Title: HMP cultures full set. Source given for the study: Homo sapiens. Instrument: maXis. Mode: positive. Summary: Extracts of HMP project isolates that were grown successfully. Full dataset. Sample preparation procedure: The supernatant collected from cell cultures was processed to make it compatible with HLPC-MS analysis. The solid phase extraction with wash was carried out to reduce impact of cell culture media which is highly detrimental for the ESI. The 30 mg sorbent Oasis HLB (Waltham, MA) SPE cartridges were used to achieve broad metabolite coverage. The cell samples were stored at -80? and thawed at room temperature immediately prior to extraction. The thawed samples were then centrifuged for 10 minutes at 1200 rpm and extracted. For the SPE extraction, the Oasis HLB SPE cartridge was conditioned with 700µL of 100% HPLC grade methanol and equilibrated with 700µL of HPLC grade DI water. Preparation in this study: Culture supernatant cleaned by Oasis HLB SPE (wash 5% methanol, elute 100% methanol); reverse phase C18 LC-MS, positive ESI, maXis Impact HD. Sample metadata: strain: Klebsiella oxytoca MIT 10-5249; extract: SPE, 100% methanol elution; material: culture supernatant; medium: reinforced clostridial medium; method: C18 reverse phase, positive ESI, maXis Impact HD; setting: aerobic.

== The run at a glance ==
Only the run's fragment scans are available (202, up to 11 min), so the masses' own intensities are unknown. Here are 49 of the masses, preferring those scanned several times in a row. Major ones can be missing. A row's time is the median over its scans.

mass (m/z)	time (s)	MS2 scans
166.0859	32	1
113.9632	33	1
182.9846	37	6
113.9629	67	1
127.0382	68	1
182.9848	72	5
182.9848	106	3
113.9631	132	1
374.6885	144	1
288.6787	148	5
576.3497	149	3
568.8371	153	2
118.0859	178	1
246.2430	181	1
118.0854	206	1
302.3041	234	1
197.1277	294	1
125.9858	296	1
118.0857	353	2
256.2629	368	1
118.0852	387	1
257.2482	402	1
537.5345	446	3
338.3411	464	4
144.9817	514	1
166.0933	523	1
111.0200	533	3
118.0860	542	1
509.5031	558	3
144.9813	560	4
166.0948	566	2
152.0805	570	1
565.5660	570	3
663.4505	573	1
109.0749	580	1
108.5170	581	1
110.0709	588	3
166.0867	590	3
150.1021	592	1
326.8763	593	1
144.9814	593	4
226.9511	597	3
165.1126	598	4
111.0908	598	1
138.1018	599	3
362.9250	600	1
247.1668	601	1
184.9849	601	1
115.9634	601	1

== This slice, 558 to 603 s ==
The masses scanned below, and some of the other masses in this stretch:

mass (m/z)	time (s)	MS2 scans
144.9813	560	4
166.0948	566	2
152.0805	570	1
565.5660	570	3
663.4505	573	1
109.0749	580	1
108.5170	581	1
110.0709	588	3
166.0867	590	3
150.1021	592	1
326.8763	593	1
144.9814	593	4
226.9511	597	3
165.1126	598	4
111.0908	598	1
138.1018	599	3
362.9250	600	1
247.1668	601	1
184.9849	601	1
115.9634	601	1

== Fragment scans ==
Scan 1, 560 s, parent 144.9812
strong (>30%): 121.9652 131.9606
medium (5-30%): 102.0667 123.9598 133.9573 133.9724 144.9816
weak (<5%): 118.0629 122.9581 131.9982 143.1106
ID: Likely inorganic or metal-containing ion. (p = 0.80)

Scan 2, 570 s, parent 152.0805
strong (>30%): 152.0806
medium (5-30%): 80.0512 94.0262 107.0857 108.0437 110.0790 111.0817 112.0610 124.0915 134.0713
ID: Ion formula probably C7H10N3O+. A better scan would help confirm this.

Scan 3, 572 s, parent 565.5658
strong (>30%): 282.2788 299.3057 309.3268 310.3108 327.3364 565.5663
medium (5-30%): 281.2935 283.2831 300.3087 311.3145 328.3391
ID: Likely N-[2-(hexadecanoylamino)ethyl]octadecanamide, CCCCCCCCCCCCCCCCCC(=O)NCCNC(=O)CCCCCCCCCCCCCCC or a close isomer (C36H72N2O2, [M+H]+). (p = 0.73). Class: Fatty Acyls.
Peak assignments:
- 281.2935 C18H37N2+
- 282.2788 C18H36NO+
- 299.3057 C18H39N2O+
- 309.3268 C20H41N2+
- 310.3108 C20H40NO+
- 327.3364 C20H43N2O+
- 565.5663 C36H73N2O2+ (precursor)

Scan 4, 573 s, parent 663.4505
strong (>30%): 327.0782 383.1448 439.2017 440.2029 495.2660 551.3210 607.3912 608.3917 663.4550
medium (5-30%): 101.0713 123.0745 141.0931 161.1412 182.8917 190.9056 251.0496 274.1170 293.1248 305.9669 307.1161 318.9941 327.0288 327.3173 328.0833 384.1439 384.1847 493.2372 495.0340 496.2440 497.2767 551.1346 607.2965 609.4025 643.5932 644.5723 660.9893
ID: Likely Tris(2,4-di-tert-butylphenyl)phosphate, CC(C)(C)c1ccc(OP(=O)(Oc2ccc(C(C)(C)C)cc2C(C)(C)C)Oc2ccc(C(C)(C)C)cc2C(C)(C)C)c(C(C)(C)C)c1 (C42H63O4P, [M+H]+). (p = 0.79).
Possible structures for C42H63O4P [M+H]+ (probability):
- Tris(2,4-di-tert-butylphenyl)phosphate, CC(C)(C)c1ccc(OP(=O)(Oc2ccc(C(C)(C)C)cc2C(C)(C)C)Oc2ccc(C(C)(C)C)cc2C(C)(C)C)c(C(C)(C)C)c1 (79%)
- not listed (21%)
Peak assignments:
- 439.2017 C26H32O4P+
- 495.2660 C30H40O4P+ loss of C12H24
- 497.2767 C30H42O4P+ loss of C12H22
- 607.3912 C38H56O4P+ loss of C4H8
- 609.4025 C38H58O4P+ loss of C4H6
- 663.4550 C42H64O4P+ (precursor)

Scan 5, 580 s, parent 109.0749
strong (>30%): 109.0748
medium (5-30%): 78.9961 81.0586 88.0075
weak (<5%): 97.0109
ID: Ion formula probably C6H9N2+.

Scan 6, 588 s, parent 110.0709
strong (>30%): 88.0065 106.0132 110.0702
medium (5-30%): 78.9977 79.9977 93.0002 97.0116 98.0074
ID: The ion is C5H8N3+. A better scan would help confirm this.

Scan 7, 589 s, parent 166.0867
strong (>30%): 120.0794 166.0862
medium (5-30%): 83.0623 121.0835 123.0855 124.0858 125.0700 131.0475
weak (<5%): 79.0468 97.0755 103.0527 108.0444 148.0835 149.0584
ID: Likely Phenylalanine, NC(Cc1ccccc1)C(=O)O (C9H11NO2, [M+H]+). (p = 0.88).
Possible structures for C9H11NO2 [M+H]+ (probability):
- Phenylalanine, NC(Cc1ccccc1)C(=O)O (88%)
- not listed (12%)
Peak assignments:
- 103.0527 C8H7+ loss of CH5NO2
- 120.0794 C8H10N+ phenylalanine immonium
- 131.0475 C9H7O+ loss of H2O + NH3
- 166.0862 C9H12NO2+ (precursor)

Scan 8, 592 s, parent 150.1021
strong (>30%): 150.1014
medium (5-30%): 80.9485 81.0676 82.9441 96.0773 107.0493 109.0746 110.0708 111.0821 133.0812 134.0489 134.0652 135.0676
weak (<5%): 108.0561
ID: Ion formula probably C8H12N3+. A better scan would help confirm this.

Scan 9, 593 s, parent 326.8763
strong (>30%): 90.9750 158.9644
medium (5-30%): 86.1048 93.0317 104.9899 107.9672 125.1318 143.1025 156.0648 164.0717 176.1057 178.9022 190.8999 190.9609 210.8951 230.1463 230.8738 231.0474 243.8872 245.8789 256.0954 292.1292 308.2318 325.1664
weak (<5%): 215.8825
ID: Probably not a sample metabolite as such: salt cluster ion, C2H4O4Cl2F3Na3K+. A better scan would help confirm this. (p = 0.95)

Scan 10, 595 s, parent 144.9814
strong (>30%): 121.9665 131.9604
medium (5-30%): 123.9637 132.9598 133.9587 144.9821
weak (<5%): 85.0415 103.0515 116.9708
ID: Likely inorganic or metal-containing ion. (p = 0.80)

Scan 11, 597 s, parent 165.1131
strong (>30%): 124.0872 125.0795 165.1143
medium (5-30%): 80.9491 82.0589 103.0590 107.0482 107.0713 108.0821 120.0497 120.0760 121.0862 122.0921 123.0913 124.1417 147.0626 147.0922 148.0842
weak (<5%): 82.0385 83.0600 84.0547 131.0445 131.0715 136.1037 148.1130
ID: The ion is C8H13N4+. A better scan would help confirm this.

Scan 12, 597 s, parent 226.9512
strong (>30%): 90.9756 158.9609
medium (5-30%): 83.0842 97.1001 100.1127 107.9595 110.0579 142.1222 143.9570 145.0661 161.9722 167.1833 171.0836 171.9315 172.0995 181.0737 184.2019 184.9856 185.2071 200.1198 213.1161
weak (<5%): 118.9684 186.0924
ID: Likely salt cluster ion. A better scan would help confirm this. (p = 0.94)

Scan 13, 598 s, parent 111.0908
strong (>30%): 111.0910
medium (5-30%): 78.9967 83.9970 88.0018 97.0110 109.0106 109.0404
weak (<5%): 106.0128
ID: Ion formula probably C6H11N2+. A better scan would help confirm this.

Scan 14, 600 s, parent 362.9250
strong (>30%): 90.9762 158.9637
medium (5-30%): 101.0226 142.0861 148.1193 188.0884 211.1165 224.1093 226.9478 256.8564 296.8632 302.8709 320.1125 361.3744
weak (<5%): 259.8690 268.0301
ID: Likely salt cluster ion. (p = 0.97)

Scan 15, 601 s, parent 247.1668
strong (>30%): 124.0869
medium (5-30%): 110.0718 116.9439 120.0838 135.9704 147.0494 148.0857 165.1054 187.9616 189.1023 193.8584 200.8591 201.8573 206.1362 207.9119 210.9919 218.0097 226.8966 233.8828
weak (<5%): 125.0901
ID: The ion is C12H19N6+. A better scan would help confirm this. (p = 0.97).
Peak assignments:
- 110.0718 C5H8N3+ loss of C7H11N3
- 124.0869 C6H10N3+ loss of C6H9N3
- 148.0857 C8H10N3+ loss of C4H9N3

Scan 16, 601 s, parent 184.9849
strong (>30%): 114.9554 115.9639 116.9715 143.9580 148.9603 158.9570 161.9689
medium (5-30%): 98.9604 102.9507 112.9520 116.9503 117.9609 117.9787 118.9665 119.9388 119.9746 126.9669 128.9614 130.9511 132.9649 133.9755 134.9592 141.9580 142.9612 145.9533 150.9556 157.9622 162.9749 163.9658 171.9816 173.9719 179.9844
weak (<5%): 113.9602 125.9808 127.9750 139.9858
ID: Likely inorganic or metal-containing ion. (p = 0.80)

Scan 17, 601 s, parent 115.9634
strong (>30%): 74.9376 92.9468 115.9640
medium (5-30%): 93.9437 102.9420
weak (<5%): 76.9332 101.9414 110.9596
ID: Likely inorganic or metal-containing ion. (p = 0.80)

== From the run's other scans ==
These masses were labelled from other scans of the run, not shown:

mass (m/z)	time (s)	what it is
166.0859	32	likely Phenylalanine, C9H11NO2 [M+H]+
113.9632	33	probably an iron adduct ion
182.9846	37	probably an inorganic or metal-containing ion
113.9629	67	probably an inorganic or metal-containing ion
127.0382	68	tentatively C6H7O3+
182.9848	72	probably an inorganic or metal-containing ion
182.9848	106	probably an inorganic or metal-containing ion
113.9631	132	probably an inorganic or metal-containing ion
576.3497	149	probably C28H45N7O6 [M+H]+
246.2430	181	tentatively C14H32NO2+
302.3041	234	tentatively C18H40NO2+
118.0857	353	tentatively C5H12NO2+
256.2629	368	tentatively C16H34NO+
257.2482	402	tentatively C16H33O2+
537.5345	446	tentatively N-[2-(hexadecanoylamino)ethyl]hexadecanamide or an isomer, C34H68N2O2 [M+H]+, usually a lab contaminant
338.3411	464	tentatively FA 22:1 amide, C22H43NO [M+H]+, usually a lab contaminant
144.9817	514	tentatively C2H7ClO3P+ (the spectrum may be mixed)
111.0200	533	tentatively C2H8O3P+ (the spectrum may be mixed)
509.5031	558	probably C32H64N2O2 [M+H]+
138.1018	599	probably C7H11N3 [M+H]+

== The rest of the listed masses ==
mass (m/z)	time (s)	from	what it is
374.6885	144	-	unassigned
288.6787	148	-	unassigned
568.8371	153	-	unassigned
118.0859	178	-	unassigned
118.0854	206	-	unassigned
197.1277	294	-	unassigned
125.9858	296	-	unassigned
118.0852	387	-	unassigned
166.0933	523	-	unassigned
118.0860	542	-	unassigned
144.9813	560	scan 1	probably an inorganic or metal-containing ion
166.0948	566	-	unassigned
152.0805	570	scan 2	tentatively C7H10N3O+
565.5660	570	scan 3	likely N-[2-(hexadecanoylamino)ethyl]octadecanamide or an isomer, C36H72N2O2 [M+H]+, usually a lab contaminant
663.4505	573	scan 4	likely Tris(2,4-di-tert-butylphenyl)phosphate, C42H63O4P [M+H]+, usually a lab contaminant
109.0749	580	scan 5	tentatively C6H9N2+
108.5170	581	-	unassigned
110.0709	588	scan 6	probably C5H8N3+
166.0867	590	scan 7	likely Phenylalanine, C9H11NO2 [M+H]+
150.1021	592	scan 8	tentatively C8H12N3+
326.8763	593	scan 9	probably a salt cluster ion
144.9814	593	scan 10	probably an inorganic or metal-containing ion
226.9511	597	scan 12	probably a salt cluster ion
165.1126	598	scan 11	probably C8H13N4+
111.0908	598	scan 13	tentatively C6H11N2+
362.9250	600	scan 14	probably a salt cluster ion
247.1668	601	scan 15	probably C12H19N6+
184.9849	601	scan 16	probably an inorganic or metal-containing ion
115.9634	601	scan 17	probably an inorganic or metal-containing ion